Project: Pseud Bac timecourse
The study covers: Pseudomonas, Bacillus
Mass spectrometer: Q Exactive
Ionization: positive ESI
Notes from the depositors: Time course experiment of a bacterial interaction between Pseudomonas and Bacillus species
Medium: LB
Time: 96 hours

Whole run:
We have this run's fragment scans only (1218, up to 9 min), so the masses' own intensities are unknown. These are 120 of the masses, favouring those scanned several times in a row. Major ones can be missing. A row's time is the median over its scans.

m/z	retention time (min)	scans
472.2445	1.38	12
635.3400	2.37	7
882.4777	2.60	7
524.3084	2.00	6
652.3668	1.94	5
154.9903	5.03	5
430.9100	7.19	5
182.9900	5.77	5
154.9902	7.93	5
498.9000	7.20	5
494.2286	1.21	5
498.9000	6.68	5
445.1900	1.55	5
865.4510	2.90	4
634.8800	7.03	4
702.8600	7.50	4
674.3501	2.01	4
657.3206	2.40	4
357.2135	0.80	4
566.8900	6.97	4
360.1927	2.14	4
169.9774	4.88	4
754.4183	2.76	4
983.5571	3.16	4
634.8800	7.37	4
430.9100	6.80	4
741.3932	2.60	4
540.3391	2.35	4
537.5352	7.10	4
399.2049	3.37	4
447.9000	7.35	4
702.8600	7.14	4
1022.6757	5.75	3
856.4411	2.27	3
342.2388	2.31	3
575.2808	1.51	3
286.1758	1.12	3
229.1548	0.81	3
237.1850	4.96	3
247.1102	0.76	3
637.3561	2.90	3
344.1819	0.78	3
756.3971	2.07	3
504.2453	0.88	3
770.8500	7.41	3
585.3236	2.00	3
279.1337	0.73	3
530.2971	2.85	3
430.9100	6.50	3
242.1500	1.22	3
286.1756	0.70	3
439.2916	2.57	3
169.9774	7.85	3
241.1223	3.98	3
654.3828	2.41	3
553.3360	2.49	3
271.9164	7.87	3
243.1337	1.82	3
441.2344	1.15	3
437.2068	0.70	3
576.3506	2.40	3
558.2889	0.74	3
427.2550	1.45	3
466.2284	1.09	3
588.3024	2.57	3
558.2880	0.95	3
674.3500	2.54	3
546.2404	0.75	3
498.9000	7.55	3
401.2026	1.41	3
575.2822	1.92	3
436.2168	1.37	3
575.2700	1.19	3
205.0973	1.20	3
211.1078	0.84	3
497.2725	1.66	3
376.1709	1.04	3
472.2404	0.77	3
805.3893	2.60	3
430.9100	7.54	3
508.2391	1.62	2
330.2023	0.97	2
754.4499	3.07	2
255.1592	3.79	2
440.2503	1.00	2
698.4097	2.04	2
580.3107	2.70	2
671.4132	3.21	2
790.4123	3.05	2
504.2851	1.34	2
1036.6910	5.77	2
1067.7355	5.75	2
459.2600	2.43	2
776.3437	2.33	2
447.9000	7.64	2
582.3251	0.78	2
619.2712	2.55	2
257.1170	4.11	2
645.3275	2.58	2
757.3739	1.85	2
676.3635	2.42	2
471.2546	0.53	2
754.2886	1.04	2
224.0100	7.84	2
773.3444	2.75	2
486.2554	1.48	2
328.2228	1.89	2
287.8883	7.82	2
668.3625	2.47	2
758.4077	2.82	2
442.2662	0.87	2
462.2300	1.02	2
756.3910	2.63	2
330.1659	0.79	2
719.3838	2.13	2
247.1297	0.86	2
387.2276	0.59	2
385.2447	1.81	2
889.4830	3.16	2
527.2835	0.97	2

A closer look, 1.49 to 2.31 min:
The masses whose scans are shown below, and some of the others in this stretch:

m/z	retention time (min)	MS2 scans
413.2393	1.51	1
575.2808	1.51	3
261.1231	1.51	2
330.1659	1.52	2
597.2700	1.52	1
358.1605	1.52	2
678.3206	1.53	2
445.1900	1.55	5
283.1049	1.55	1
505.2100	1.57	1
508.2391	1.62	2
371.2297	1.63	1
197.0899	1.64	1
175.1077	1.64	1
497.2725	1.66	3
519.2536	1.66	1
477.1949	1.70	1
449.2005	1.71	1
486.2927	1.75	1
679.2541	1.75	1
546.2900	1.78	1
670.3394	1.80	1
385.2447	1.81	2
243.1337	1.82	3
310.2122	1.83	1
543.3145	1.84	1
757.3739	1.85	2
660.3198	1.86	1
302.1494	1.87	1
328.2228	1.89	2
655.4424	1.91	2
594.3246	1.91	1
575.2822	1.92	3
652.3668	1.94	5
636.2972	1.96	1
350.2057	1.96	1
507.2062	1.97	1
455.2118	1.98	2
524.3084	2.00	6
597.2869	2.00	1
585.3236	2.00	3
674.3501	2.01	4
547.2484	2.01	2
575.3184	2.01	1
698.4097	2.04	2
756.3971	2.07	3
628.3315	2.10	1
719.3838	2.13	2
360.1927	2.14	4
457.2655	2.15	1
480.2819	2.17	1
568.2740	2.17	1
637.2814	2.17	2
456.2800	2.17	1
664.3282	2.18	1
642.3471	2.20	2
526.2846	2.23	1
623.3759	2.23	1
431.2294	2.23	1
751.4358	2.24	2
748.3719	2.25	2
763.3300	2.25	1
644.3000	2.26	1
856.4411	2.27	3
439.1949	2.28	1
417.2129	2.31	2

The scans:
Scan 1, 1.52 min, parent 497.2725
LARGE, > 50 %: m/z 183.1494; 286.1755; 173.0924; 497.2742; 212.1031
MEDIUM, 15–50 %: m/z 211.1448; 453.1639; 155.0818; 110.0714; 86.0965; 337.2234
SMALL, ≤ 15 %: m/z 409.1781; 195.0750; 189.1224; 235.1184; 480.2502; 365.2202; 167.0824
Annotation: Tentatively CCC(C)C(NC(=O)C1CCCN1C(=O)CN)C(=O)N1CCCC1C(=O)NC(CC(N)=O)C(=O)O or a related isomer (C22H36N6O7, [M+H]+). This scan alone may not settle the call.
Assigned peaks:
- 497.2742 C22H37N6O7+ (precursor)
- 286.1755 C13H24N3O4+
- 212.1031 C9H14N3O3+
- 211.1448 C11H19N2O2+
- 183.1494 C10H19N2O+
- 173.0924 C7H13N2O3+
- 167.0824 C8H11N2O2+
- 155.0818 C7H11N2O2+
- 110.0714 C5H8N3+
- 86.0965 C5H12N+
Structure candidates for C22H36N6O7 [M+H]+, most likely first:
- CCC(C)C(NC(=O)C1CCCN1C(=O)CN)C(=O)N1CCCC1C(=O)NC(CC(N)=O)C(=O)O 0.27
- CC(C)CC(NC(=O)C1CCCN1C(=O)CN)C(=O)N1CCCC1C(=O)NC(CC(N)=O)C(=O)O (in silico) 0.08
- none of these 0.65

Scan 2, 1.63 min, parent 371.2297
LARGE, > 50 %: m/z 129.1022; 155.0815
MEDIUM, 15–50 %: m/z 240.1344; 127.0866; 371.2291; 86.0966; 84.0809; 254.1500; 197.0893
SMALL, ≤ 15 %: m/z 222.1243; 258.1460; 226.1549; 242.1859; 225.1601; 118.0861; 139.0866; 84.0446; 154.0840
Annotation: Tentative composition C17H31N4O5+. This ion alone may not settle the call.
Assigned peaks:
- 371.2291 C17H31N4O5+ (precursor)
- 254.1500 C12H20N3O3+
- 242.1859 C12H24N3O2+
- 240.1344 C11H18N3O3+
- 226.1549 C11H20N3O2+
- 225.1601 C12H21N2O2+
- 222.1243 C11H16N3O2+
- 155.0815 C7H11N2O2+
- 139.0866 C7H11N2O+
- 129.1022 C6H13N2O+
- 127.0866 C6H11N2O+
- 118.0861 C5H12NO2+
- 86.0966 C5H12N+
- 84.0809 C5H10N+
- 84.0446 C4H6NO+

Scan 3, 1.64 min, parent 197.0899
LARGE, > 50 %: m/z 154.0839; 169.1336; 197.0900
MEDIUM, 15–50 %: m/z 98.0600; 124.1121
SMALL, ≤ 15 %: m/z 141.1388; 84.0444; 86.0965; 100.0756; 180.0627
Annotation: C7H14N2NaO3+; most likely C7H14N2O3 as [M+Na]+. No structure assigned.
Assigned peaks:
- 197.0900 C7H14N2NaO3+ (precursor)
- 180.0627 C7H11NNaO3+ loss of NH3
- 154.0839 C6H13NNaO2+ loss of HNCO
- 100.0756 C5H10NO+ loss of C2H4NNaO2
- 98.0600 C5H8NO+ loss of C2H6NNaO2
- 86.0965 C5H12N+
- 84.0444 C4H6NO+
Structure candidates for C7H14N2O3 [M+Na]+, most likely first:
- CC(C)CC(NC(N)=O)C(=O)O 0.19
- 2-(carbamoylamino)-3-methylpentanoic acid, CCC(C)C(NC(N)=O)C(=O)O 0.17
- none of these 0.64

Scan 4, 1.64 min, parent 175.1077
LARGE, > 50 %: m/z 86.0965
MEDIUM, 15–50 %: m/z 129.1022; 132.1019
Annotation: Comes out with scan 3, and the two masses fit one molecule, C7H14N2O3, as [M+Na]+ there and [M+H]+ here. Tentatively 2-(carbamoylamino)-3-methylpentanoic acid, CCC(C)C(NC(N)=O)C(=O)O or a related isomer (C7H14N2O3, [M+H]+).
Assigned peaks:
- 132.1019 C6H14NO2+ loss of HNCO
- 129.1022 C6H13N2O+ loss of CH2O2
- 86.0965 C5H12N+ loss of C2H3NO3
Structure candidates for C7H14N2O3 [M+H]+, most likely first:
- 2-(carbamoylamino)-3-methylpentanoic acid, CCC(C)C(NC(N)=O)C(=O)O 0.40
- CC(C)CC(NC(N)=O)C(=O)O 0.04
- none of these 0.56

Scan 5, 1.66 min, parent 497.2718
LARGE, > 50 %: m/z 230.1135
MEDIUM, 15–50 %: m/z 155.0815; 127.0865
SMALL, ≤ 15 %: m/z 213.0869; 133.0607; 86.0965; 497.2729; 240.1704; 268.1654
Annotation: Tentatively CCC(C)C(NC(=O)C1CCCN1C(=O)CN)C(=O)N1CCCC1C(=O)NC(CC(N)=O)C(=O)O or a related isomer (C22H36N6O7, [M+H]+).
Assigned peaks:
- 497.2729 C22H37N6O7+ (precursor)
- 230.1135 C9H16N3O4+
- 213.0869 C9H13N2O4+
- 155.0815 C7H11N2O2+
- 133.0607 C4H9N2O3+
- 127.0865 C6H11N2O+
- 86.0965 C5H12N+

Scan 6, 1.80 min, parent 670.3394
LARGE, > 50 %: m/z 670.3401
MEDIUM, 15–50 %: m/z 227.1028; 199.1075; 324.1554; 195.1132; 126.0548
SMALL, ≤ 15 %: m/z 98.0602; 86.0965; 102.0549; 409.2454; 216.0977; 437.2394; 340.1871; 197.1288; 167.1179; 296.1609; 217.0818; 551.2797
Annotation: C29H48N7O11+; most likely C29H47N7O11 as [M+H]+. No structure assigned. Likely class: Polypeptides.
Assigned peaks:
- 670.3401 C29H48N7O11+ (precursor)
- 409.2454 C20H33N4O5+
- 227.1028 C10H15N2O4+
- 217.0818 C8H13N2O5+
- 216.0977 C8H14N3O4+
- 199.1075 C9H15N2O3+
- 197.1288 C10H17N2O2+
- 195.1132 C10H15N2O2+
- 167.1179 C9H15N2O+
- 126.0548 C6H8NO2+
- 102.0549 C4H8NO2+
- 98.0602 C5H8NO+
- 86.0965 C5H12N+

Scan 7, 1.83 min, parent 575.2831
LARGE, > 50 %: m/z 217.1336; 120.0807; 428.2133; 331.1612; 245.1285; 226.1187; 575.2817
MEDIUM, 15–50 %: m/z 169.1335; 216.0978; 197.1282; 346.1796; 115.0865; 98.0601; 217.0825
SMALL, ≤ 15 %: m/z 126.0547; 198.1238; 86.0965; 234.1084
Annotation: Likely NC(=O)CCC(NC(=O)C1CCCN1C(=O)C1CCCN1C(=O)C(N)Cc1ccccc1)C(=O)NC(CO)C(=O)O or a close isomer (C27H38N6O8, [M+H]+). Likely class: Polypeptides.
Assigned peaks:
- 575.2817 C27H39N6O8+ (precursor)
- 428.2133 C18H30N5O7+
- 346.1796 C23H24NO2+
- 331.1612 C13H23N4O6+
- 245.1285 C14H17N2O2+
- 234.1084 C8H16N3O5+
- 226.1187 C10H16N3O3+
- 217.1336 C13H17N2O+
- 216.0978 C8H14N3O4+
- 198.1238 C9H16N3O2+
- 197.1282 C10H17N2O2+
- 169.1335 C9H17N2O+
- 126.0547 C6H8NO2+
- 120.0807 C8H10N+
- 115.0865 C5H11N2O+
- 98.0601 C5H8NO+
- 86.0965 C5H12N+

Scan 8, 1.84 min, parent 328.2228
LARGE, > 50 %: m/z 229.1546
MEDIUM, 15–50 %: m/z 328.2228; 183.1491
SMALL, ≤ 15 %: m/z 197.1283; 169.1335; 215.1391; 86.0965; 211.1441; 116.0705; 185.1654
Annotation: C16H30N3O4+; most likely C16H29N3O4 as [M+H]+. No structure assigned.
Assigned peaks:
- 328.2228 C16H30N3O4+ (precursor)
- 229.1546 C11H21N2O3+ loss of C5H9NO
- 215.1391 C10H19N2O3+
- 211.1441 C11H19N2O2+
- 197.1283 C10H17N2O2+
- 183.1491 C10H19N2O+
- 169.1335 C9H17N2O+
- 116.0705 C5H10NO2+
- 86.0965 C5H12N+
Structure candidates for C16H29N3O4 [M+H]+, most likely first:
- Diprotin B, CC(C)CC(NC(=O)C1CCCN1C(=O)C(N)C(C)C)C(=O)O 0.50
- CCC(C)C(NC(=O)C1CCCN1C(=O)C(N)C(C)C)C(=O)O 0.31
- none of these 0.19

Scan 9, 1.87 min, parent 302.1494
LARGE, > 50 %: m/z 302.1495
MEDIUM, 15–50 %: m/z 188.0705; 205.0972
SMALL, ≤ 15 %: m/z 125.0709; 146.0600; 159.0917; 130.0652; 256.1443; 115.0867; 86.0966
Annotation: Tentatively prolyltryptophan, O=C(O)C(Cc1c[nH]c2ccccc12)NC(=O)C1CCCN1 or a related isomer (C16H19N3O3, [M+H]+).
Assigned peaks:
- 302.1495 C16H20N3O3+ (precursor)
- 256.1443 C15H18N3O+ loss of CH2O2
- 205.0972 C11H13N2O2+ loss of C5H7NO
- 188.0705 C11H10NO2+
- 159.0917 C10H11N2+
- 146.0600 C9H8NO+
- 130.0652 C9H8N+
- 125.0709 C6H9N2O+

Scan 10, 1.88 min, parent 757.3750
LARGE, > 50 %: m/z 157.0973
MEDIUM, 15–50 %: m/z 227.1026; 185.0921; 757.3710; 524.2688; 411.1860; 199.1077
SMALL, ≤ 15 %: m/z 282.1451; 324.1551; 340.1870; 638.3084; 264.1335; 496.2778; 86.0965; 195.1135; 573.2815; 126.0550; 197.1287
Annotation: C32H53N8O13+; most likely C32H52N8O13 as [M+H]+. No structure assigned.
Assigned peaks:
- 757.3710 C32H53N8O13+ (precursor)
- 324.1551 C15H22N3O5+
- 264.1335 C13H18N3O3+
- 227.1026 C10H15N2O4+
- 199.1077 C9H15N2O3+
- 195.1135 C10H15N2O2+
- 185.0921 C8H13N2O3+
- 157.0973 C7H13N2O2+
- 126.0550 C6H8NO2+
- 86.0965 C5H12N+

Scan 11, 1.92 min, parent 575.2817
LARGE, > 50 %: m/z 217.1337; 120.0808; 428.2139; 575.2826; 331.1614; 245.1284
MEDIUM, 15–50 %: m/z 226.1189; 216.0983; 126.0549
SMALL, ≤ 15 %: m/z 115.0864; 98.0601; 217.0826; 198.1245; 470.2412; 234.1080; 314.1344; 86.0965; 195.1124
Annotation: Likely NC(=O)CCC(NC(=O)C1CCCN1C(=O)C1CCCN1C(=O)C(N)Cc1ccccc1)C(=O)NC(CO)C(=O)O or a close isomer (C27H38N6O8, [M+H]+).
Assigned peaks:
- 575.2826 C27H39N6O8+ (precursor)
- 428.2139 C18H30N5O7+
- 331.1614 C13H23N4O6+
- 314.1344 C13H20N3O6+
- 245.1284 C14H17N2O2+
- 234.1080 C8H16N3O5+
- 226.1189 C10H16N3O3+
- 217.1337 C13H17N2O+
- 216.0983 C8H14N3O4+
- 198.1245 C9H16N3O2+
- 195.1124 C10H15N2O2+
- 126.0549 C6H8NO2+
- 120.0808 C8H10N+
- 115.0864 C5H11N2O+
- 98.0601 C5H8NO+
- 86.0965 C5H12N+

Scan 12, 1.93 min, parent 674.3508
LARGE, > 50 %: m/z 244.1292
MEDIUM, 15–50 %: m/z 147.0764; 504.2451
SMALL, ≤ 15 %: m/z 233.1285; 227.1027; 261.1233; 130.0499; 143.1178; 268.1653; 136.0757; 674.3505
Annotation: C30H49N7NaO9+; most likely C30H49N7O9 as [M+Na]+. No structure assigned. Likely class: Polypeptides. This ion alone may not settle the call.
Assigned peaks:
- 674.3505 C30H49N7NaO9+ (precursor)
- 261.1233 C14H17N2O3+
- 233.1285 C13H17N2O2+
- 147.0764 C5H11N2O3+
- 130.0499 C5H8NO3+

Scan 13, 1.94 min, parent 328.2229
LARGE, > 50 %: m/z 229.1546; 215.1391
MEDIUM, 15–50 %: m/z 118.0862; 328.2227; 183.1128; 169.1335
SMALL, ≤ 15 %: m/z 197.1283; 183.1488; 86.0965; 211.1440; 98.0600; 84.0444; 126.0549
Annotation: C16H30N3O4+; most likely C16H29N3O4 as [M+H]+. No structure assigned.
Assigned peaks:
- 328.2227 C16H30N3O4+ (precursor)
- 229.1546 C11H21N2O3+ loss of C5H9NO
- 215.1391 C10H19N2O3+
- 211.1440 C11H19N2O2+
- 197.1283 C10H17N2O2+
- 183.1488 C10H19N2O+
- 183.1128 C9H15N2O2+
- 169.1335 C9H17N2O+
- 118.0862 C5H12NO2+
- 86.0965 C5H12N+
Structure candidates for C16H29N3O4 [M+H]+, most likely first:
- CCC(C)C(NC(=O)C1CCCN1C(=O)C(N)C(C)C)C(=O)O 0.29
- Diprotin B, CC(C)CC(NC(=O)C1CCCN1C(=O)C(N)C(C)C)C(=O)O 0.26
- Ile-Pro-Val, CCC(C)C(N)C(=O)N1CCCC1C(=O)NC(C(=O)O)C(C)C 0.05
- none of these 0.40

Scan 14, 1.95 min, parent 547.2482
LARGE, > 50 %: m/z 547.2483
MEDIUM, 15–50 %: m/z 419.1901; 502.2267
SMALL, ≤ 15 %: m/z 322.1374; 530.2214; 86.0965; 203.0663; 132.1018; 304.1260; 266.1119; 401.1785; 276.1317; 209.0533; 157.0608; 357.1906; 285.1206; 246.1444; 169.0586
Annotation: C23H36N6NaO8+; most likely C23H36N6O8 as [M+Na]+. No structure assigned.
Assigned peaks:
- 547.2483 C23H36N6NaO8+ (precursor)
- 530.2214 C23H33N5NaO8+ loss of NH3
- 502.2267 C22H33N5NaO7+ loss of CH3NO
- 322.1374 C13H21N3NaO5+
- 276.1317 C12H19N3NaO3+
- 266.1119 C10H17N3NaO4+
- 246.1444 C10H20N3O4+
- 209.0533 C7H10N2NaO4+
- 203.0663 C7H11N2O5+
- 169.0586 C5H10N2NaO3+
- 157.0608 C6H9N2O3+
- 132.1018 C6H14NO2+
- 86.0965 C5H12N+
Structure candidates for C23H36N6O8 [M+Na]+, most likely first:
- CCC(C)C(NC(=O)CNC(=O)C1CCC(=O)N1)C(=O)N1CCCC1C(=O)NC(CCC(N)=O)C(=O)O (in silico) 0.08
- CC(C)CC(NC(=O)CNC(=O)C1CCC(=O)N1)C(=O)N1CCCC1C(=O)NC(CCC(N)=O)C(=O)O (in silico) 0.03
- none of these 0.89

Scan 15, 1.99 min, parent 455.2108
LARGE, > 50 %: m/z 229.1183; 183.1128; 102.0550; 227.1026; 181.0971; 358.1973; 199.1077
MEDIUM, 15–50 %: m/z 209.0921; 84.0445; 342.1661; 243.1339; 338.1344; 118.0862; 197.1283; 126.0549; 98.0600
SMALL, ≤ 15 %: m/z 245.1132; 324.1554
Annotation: Tentative composition C20H31N4O8+.
Assigned peaks:
- 358.1973 C16H28N3O6+ loss of C4H3NO2
- 342.1661 C15H24N3O6+
- 338.1344 C15H20N3O6+
- 324.1554 C15H22N3O5+
- 245.1132 C10H17N2O5+
- 243.1339 C11H19N2O4+
- 229.1183 C10H17N2O4+
- 227.1026 C10H15N2O4+
- 209.0921 C10H13N2O3+
- 199.1077 C9H15N2O3+
- 197.1283 C10H17N2O2+
- 183.1128 C9H15N2O2+
- 181.0971 C9H13N2O2+
- 126.0549 C6H8NO2+
- 118.0862 C5H12NO2+
- 102.0550 C4H8NO2+
- 98.0600 C5H8NO+
- 84.0445 C4H6NO+
Structure candidates for C20H32N4O9 [M+H-H2O]+, most likely first:
- CC(C)C(NC(=O)C(CCC(=O)O)NC(=O)C1CCCN1C(=O)C(N)CCC(=O)O)C(=O)O (in silico) 0.12
- none of these 0.88

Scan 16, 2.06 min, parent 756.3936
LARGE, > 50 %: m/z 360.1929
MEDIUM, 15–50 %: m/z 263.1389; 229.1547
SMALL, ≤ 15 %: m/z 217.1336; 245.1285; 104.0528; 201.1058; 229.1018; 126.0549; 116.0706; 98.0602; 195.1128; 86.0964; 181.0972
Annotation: Tentative composition C37H54N7O10+. This scan alone may not settle the call.
Assigned peaks:
- 263.1389 C14H19N2O3+
- 245.1285 C14H17N2O2+
- 229.1547 C11H21N2O3+
- 229.1018 C18H13+
- 217.1336 C13H17N2O+

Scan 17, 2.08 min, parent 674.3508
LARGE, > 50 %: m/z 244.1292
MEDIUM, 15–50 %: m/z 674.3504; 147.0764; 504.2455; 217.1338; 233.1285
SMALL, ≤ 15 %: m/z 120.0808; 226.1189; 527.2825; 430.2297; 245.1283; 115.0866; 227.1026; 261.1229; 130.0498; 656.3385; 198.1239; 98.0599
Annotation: Tentatively CC(N)C(=O)NC(C(=O)N1CCCC1C(=O)NC(Cc1ccc(O)cc1)C(=O)N1CCCC1C(=O)NC(CCC(N)=O)C(=O)O)C(C)C or a related isomer (C32H47N7O9, [M+H]+).
Assigned peaks:
- 674.3504 C32H48N7O9+ (precursor)
- 656.3385 C32H46N7O8+ loss of H2O
- 527.2825 C23H39N6O8+
- 504.2455 C24H34N5O7+
- 430.2297 C18H32N5O7+
- 261.1229 C14H17N2O3+
- 245.1283 C14H17N2O2+
- 244.1292 C10H18N3O4+
- 233.1285 C13H17N2O2+
- 227.1026 C10H15N2O4+
- 226.1189 C10H16N3O3+
- 217.1338 C13H17N2O+
- 147.0764 C5H11N2O3+
- 130.0498 C5H8NO3+
- 120.0808 C8H10N+
- 115.0866 C5H11N2O+

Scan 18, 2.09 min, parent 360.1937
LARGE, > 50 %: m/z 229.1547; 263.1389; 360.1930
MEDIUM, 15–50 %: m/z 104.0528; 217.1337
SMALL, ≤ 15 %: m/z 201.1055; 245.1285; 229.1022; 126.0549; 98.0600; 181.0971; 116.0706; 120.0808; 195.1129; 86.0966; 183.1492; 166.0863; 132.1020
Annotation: Tentative formulas, best first: C16H30N3O4S+ 0.45. Low-mass fragments fit 126.0549 C6H8NO2+, 120.0808 C8H10N+, 116.0706 C5H10NO2+, 98.0600 C5H8NO+.

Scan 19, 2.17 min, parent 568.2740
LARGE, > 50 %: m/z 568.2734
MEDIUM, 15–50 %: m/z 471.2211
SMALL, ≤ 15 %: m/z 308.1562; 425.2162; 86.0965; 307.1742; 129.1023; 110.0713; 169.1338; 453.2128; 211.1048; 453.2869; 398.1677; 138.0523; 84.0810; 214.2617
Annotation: C27H39N5NaO7+; most likely C27H39N5O7 as [M+Na]+. No structure assigned.
Assigned peaks:
- 568.2734 C27H39N5NaO7+ (precursor)
- 471.2211 C22H32N4NaO6+ loss of C5H7NO
- 453.2869 C26H37N4O3+
- 425.2162 C21H30N4NaO4+
- 308.1562 C10H22N5O6+
- 211.1048 C8H16N2NaO3+
- 169.1338 C9H17N2O+
- 138.0523 C5H9NNaO2+
- 129.1023 C6H13N2O+
- 110.0713 C5H8N3+
- 86.0965 C5H12N+
- 84.0810 C5H10N+
Structure candidates for C27H39N5O7 [M+Na]+, most likely first:
- CC(N)C(=O)NC(C(=O)N1CCCC1C(=O)NC(Cc1ccc(O)cc1)C(=O)N1CCCC1C(=O)O)C(C)C 0.08
- CC(C)CC(N)C(=O)NCC(=O)N1CCCC1C(=O)NC(Cc1ccc(O)cc1)C(=O)N1CCCC1C(=O)O (in silico) 0.05
- none of these 0.87

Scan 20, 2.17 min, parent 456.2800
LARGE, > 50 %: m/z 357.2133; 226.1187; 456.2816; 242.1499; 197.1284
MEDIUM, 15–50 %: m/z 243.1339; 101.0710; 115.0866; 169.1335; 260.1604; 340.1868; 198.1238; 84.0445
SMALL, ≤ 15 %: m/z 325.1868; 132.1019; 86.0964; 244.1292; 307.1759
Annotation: C21H38N5O6+; most likely C21H37N5O6 as [M+H]+. No structure assigned.
Assigned peaks:
- 456.2816 C21H38N5O6+ (precursor)
- 357.2133 C16H29N4O5+ loss of C5H9NO
- 340.1868 C16H26N3O5+
- 325.1868 C15H25N4O4+
- 307.1759 C15H23N4O3+
- 260.1604 C11H22N3O4+
- 244.1292 C10H18N3O4+
- 243.1339 C11H19N2O4+
- 242.1499 C11H20N3O3+
- 226.1187 C10H16N3O3+
- 198.1238 C9H16N3O2+
- 197.1284 C10H17N2O2+
- 169.1335 C9H17N2O+
- 132.1019 C6H14NO2+
- 115.0866 C5H11N2O+
- 101.0710 C4H9N2O+
- 86.0964 C5H12N+
- 84.0445 C4H6NO+
Structure candidates for C21H37N5O6 [M+H]+, most likely first:
- CC(C)CC(NC(=O)C(CCC(N)=O)NC(=O)C1CCCN1C(=O)C(N)C(C)C)C(=O)O (in silico) 0.15
- CCC(C)C(NC(=O)C(CCC(N)=O)NC(=O)C1CCCN1C(=O)C(N)C(C)C)C(=O)O (in silico) 0.05
- none of these 0.80

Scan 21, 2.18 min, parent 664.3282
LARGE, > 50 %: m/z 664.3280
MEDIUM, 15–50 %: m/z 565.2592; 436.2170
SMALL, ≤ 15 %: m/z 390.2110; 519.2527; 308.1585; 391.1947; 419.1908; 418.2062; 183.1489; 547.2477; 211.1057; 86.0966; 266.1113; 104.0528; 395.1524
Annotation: C28H47N7NaO10+; most likely C28H47N7O10 as [M+Na]+. No structure assigned.
Assigned peaks:
- 664.3280 C28H47N7NaO10+ (precursor)
- 547.2477 C23H36N6NaO8+
- 519.2527 C22H36N6NaO7+
- 211.1057 C8H16N2NaO3+
- 183.1489 C10H19N2O+
- 86.0966 C5H12N+

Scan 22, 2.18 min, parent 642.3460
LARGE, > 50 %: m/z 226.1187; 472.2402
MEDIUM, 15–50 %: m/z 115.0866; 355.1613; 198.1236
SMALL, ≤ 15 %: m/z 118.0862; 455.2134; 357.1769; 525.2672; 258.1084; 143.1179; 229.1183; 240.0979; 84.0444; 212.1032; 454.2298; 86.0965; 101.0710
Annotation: Elutes with scan 21, and together they fit one molecule, C28H47N7O10, as [M+Na]+ there and [M+H]+ here. So this ion is probably C28H48N7O10+.
Assigned peaks:
- 472.2402 C20H34N5O8+
- 455.2134 C20H31N4O8+
- 454.2298 C20H32N5O7+
- 258.1084 C10H16N3O5+
- 240.0979 C10H14N3O4+
- 229.1183 C10H17N2O4+
- 226.1187 C10H16N3O3+
- 212.1032 C9H14N3O3+
- 198.1236 C9H16N3O2+
- 143.1179 C7H15N2O+
- 118.0862 C5H12NO2+
- 115.0866 C5H11N2O+
- 86.0965 C5H12N+
- 84.0444 C4H6NO+
Structure candidates for C28H47N7O10 [M+H]+, most likely first:
- CCC(C)C(NC(=O)CN)C(=O)N1CCCC1C(=O)NC(CCC(N)=O)C(=O)NC(CCC(=O)O)C(=O)NC(C(=O)O)C(C)C (in silico) 0.10
- none of these 0.90

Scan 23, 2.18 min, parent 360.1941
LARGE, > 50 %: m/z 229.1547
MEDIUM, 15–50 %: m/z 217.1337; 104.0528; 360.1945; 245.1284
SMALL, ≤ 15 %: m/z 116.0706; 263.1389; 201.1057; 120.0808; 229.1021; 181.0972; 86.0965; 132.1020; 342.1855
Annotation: Composition C19H26N3O4+; not identified further. Likely class: Polypeptides. Possibly formed in the source.
Assigned peaks:
- 360.1945 C19H26N3O4+ (precursor)
- 263.1389 C14H19N2O3+ loss of C5H7NO
- 245.1284 C14H17N2O2+
- 229.1547 C11H21N2O3+
- 229.1021 C18H13+
- 217.1337 C13H17N2O+
- 181.0972 C9H13N2O2+
- 120.0808 C8H10N+
- 116.0706 C5H10NO2+
- 86.0965 C5H12N+

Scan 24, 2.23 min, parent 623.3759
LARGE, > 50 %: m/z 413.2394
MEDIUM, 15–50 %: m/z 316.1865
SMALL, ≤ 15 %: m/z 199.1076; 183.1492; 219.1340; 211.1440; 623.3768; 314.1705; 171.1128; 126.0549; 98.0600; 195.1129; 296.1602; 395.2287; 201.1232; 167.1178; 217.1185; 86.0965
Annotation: C30H51N6O8+; most likely C30H50N6O8 as [M+H]+. No structure assigned.
Assigned peaks:
- 623.3768 C30H51N6O8+ (precursor)
- 413.2394 C19H33N4O6+
- 316.1865 C14H26N3O5+
- 314.1705 C14H24N3O5+
- 219.1340 C9H19N2O4+
- 211.1440 C11H19N2O2+
- 199.1076 C9H15N2O3+
- 195.1129 C10H15N2O2+
- 183.1492 C10H19N2O+
- 171.1128 C8H15N2O2+
- 126.0549 C6H8NO2+
- 98.0600 C5H8NO+
Structure candidates for C30H50N6O8 [M+H]+, most likely first:
- CCC(C)C(NC(=O)C1CCCN1)C(=O)N1CCCC1C(=O)N1CCCC1C(=O)NC(C(=O)NC(C(=O)O)C(C)C)C(C)O (in silico) 0.18
- none of these 0.82

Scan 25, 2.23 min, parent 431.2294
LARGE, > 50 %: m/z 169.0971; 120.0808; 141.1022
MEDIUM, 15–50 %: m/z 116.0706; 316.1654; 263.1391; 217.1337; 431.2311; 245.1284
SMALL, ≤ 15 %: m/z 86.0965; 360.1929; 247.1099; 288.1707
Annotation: C22H31N4O5+; most likely C22H30N4O5 as [M+H]+. No structure assigned.
Assigned peaks:
- 431.2311 C22H31N4O5+ (precursor)
- 360.1929 C19H26N3O4+ loss of C3H5NO
- 316.1654 C17H22N3O3+
- 263.1391 C14H19N2O3+
- 245.1284 C14H17N2O2+
- 217.1337 C13H17N2O+
- 169.0971 C8H13N2O2+
- 141.1022 C7H13N2O+
- 120.0808 C8H10N+
- 116.0706 C5H10NO2+
- 86.0965 C5H12N+
Structure candidates for C22H30N4O5 [M+H]+, most likely first:
- CC(N)C(=O)N1CCCC1C(=O)NC(Cc1ccccc1)C(=O)N1CCCC1C(=O)O (in silico) 0.22
- none of these 0.78

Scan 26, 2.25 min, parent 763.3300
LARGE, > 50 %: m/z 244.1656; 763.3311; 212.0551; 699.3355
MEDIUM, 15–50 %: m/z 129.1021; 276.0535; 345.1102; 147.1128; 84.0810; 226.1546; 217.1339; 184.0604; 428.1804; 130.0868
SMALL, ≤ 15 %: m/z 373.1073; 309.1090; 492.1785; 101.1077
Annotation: Tentative composition C35H51N6O11S+.
Assigned peaks:
- 763.3311 C35H51N6O11S+ (precursor)
- 276.0535 C10H14NO6S+
- 244.1656 C11H22N3O3+
- 226.1546 C11H20N3O2+
- 217.1339 C13H17N2O+
- 212.0551 C9H10NO5+
- 184.0604 C8H10NO4+
- 147.1128 C6H15N2O2+
- 130.0868 C6H12NO2+
- 129.1021 C6H13N2O+
- 101.1077 C5H13N2+
- 84.0810 C5H10N+

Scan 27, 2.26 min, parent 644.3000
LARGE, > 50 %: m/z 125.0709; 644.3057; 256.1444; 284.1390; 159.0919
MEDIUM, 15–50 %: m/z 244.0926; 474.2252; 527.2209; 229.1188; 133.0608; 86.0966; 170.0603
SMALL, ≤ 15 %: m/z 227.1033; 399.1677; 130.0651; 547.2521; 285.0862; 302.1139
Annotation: C30H42N7O9+; most likely C30H41N7O9 as [M+H]+. No structure assigned.
Assigned peaks:
- 644.3057 C30H42N7O9+ (precursor)
- 547.2521 C25H35N6O8+ loss of C5H7NO
- 285.0862 C15H13N2O4+
- 284.1390 C16H18N3O2+
- 256.1444 C15H18N3O+
- 244.0926 C9H14N3O5+
- 170.0603 C11H8NO+
- 159.0919 C10H11N2+
- 133.0608 C4H9N2O3+
- 130.0651 C9H8N+
- 125.0709 C6H9N2O+
- 86.0966 C5H12N+
Structure candidates for C30H41N7O9 [M+H]+, most likely first:
- CC(C)C(NC(=O)C(CCC(N)=O)NC(=O)C(CC(=O)O)NC(=O)C(Cc1c[nH]c2ccccc12)NC(=O)C1CCCN1)C(=O)O (in silico) 0.20
- none of these 0.80

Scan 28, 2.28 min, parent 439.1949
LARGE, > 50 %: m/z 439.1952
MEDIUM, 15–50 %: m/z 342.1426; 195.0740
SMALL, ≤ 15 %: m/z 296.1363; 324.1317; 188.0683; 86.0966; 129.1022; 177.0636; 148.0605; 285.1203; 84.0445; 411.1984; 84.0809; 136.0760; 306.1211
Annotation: C21H28N4NaO5+; most likely C21H28N4O5 as [M+Na]+. No structure assigned.
Assigned peaks:
- 439.1952 C21H28N4NaO5+ (precursor)
- 342.1426 C16H21N3NaO4+ loss of C5H7NO
- 324.1317 C16H19N3NaO3+
- 296.1363 C15H19N3NaO2+
- 195.0740 C7H12N2NaO3+
- 188.0683 C9H11NNaO2+
- 177.0636 C7H10N2NaO2+
- 148.0605 C5H10NO4+
- 129.1022 C6H13N2O+
- 86.0966 C5H12N+
Structure candidates for C21H28N4O5 [M+Na]+, most likely first:
- NCC(=O)N1CCCC1C(=O)NC(Cc1ccccc1)C(=O)N1CCCC1C(=O)O (in silico) 0.16
- none of these 0.84

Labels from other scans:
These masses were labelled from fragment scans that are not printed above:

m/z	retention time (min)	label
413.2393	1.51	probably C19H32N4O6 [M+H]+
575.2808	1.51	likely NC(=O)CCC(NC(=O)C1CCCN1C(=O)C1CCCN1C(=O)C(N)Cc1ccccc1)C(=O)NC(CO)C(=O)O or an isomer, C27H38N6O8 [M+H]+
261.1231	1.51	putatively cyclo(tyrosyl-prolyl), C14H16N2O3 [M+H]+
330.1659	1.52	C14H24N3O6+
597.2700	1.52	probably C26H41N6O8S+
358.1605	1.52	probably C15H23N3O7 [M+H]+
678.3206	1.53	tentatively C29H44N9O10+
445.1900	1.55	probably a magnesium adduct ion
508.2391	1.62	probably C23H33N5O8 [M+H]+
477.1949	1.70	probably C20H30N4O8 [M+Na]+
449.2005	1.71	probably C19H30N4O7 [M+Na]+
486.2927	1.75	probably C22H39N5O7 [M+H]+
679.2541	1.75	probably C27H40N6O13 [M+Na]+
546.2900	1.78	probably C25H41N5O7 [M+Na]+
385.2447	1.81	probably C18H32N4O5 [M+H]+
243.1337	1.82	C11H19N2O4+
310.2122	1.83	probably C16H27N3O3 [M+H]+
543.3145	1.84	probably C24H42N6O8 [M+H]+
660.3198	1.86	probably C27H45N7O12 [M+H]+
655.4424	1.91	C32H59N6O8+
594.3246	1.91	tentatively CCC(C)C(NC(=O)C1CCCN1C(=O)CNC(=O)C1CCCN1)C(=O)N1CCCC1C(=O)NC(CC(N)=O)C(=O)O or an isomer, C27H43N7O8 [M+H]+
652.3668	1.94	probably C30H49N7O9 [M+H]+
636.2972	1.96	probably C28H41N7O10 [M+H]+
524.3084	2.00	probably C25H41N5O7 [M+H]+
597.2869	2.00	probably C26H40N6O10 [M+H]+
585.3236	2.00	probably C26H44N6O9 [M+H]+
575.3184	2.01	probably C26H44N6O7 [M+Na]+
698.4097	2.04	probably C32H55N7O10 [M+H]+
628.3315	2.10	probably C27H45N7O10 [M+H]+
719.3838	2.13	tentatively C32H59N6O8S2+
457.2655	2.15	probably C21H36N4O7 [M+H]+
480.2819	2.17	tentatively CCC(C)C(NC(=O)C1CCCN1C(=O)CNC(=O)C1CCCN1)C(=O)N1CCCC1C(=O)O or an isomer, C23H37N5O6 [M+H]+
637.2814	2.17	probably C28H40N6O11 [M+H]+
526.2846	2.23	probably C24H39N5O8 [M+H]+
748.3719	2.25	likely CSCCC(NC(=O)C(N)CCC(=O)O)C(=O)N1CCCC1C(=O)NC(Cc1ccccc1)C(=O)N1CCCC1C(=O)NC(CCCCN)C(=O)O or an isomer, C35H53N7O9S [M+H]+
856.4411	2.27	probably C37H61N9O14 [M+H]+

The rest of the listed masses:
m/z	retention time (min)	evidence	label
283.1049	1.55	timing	probably [M+Na]+ of the molecule that gives 261.1231 (putatively cyclo(tyrosyl-prolyl))
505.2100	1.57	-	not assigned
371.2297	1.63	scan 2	tentatively C17H31N4O5+
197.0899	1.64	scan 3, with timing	probably [M+Na]+ of the molecule that gives 175.1077 (tentatively 2-(carbamoylamino)-3-methylpentanoic acid or an isomer)
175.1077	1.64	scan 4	tentatively 2-(carbamoylamino)-3-methylpentanoic acid or an isomer, C7H14N2O3 [M+H]+
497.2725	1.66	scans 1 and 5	tentatively CCC(C)C(NC(=O)C1CCCN1C(=O)CN)C(=O)N1CCCC1C(=O)NC(CC(N)=O)C(=O)O or an isomer, C22H36N6O7 [M+H]+
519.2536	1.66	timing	probably [M+Na]+ of the molecule that gives 497.2725 (C22H36N6O7)
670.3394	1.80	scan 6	probably C29H47N7O11 [M+H]+
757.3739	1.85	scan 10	probably C32H52N8O13 [M+H]+
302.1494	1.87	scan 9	tentatively prolyltryptophan or an isomer, C16H19N3O3 [M+H]+
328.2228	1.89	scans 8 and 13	probably C16H29N3O4 [M+H]+
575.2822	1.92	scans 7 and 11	likely NC(=O)CCC(NC(=O)C1CCCN1C(=O)C1CCCN1C(=O)C(N)Cc1ccccc1)C(=O)NC(CO)C(=O)O or an isomer, C27H38N6O8 [M+H]+
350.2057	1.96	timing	probably [M+Na]+ of the molecule that gives 328.2228 (C16H29N3O4)
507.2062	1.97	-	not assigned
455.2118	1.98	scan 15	tentatively C20H31N4O8+
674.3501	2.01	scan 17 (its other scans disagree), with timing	tentatively CC(N)C(=O)NC(C(=O)N1CCCC1C(=O)NC(Cc1ccc(O)cc1)C(=O)N1CCCC1C(=O)NC(CCC(N)=O)C(=O)O)C(C)C or an isomer, C32H47N7O9 [M+H]+, though it may just be [M+Na]+ of the molecule that gives 652.3668 (C30H49N7O9)
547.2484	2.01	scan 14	probably C23H36N6O8 [M+Na]+
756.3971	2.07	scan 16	tentatively C37H54N7O10+
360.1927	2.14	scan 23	C19H26N3O4+
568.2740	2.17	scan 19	probably C27H39N5O7 [M+Na]+
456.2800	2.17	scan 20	probably C21H37N5O6 [M+H]+
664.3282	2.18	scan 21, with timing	probably [M+Na]+ of the molecule that gives 642.3471 (C28H47N7O10)
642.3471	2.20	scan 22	probably C28H47N7O10 [M+H]+
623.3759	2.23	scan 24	probably C30H50N6O8 [M+H]+
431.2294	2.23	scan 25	probably C22H30N4O5 [M+H]+
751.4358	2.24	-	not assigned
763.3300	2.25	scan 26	tentatively C35H51N6O11S+
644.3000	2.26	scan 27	probably C30H41N7O9 [M+H]+
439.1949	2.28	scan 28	probably C21H28N4O5 [M+Na]+
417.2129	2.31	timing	probably [M+H]+ of the molecule that gives 439.1949 (C21H28N4O5)

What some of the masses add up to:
- At 1.51 min, 2 masses probably come from one molecule, putatively cyclo(tyrosyl-prolyl) (C14H16N2O3): 261.1231 [M+H]+ and 283.1049 [M+Na]+.
- At 1.64 min, 2 masses probably come from one molecule, tentatively 2-(carbamoylamino)-3-methylpentanoic acid or an isomer (C7H14N2O3): 175.1077 [M+H]+ and 197.0899 [M+Na]+.
- At 1.66 min, 2 masses probably come from one molecule, tentatively CCC(C)C(NC(=O)C1CCCN1C(=O)CN)C(=O)N1CCCC1C(=O)NC(CC(N)=O)C(=O)O or an isomer (C22H36N6O7): 497.2725 [M+H]+ and 519.2536 [M+Na]+.
- At 1.89 min, 2 masses probably come from one molecule, C16H29N3O4: 328.2228 [M+H]+ and 350.2057 [M+Na]+.
- At 2.20 min, 2 masses probably come from one molecule, C28H47N7O10: 642.3471 [M+H]+ and 664.3282 [M+Na]+.
- At 2.28 min, 2 masses probably come from one molecule, C21H28N4O5: 439.1949 [M+Na]+ and 417.2129 [M+H]+.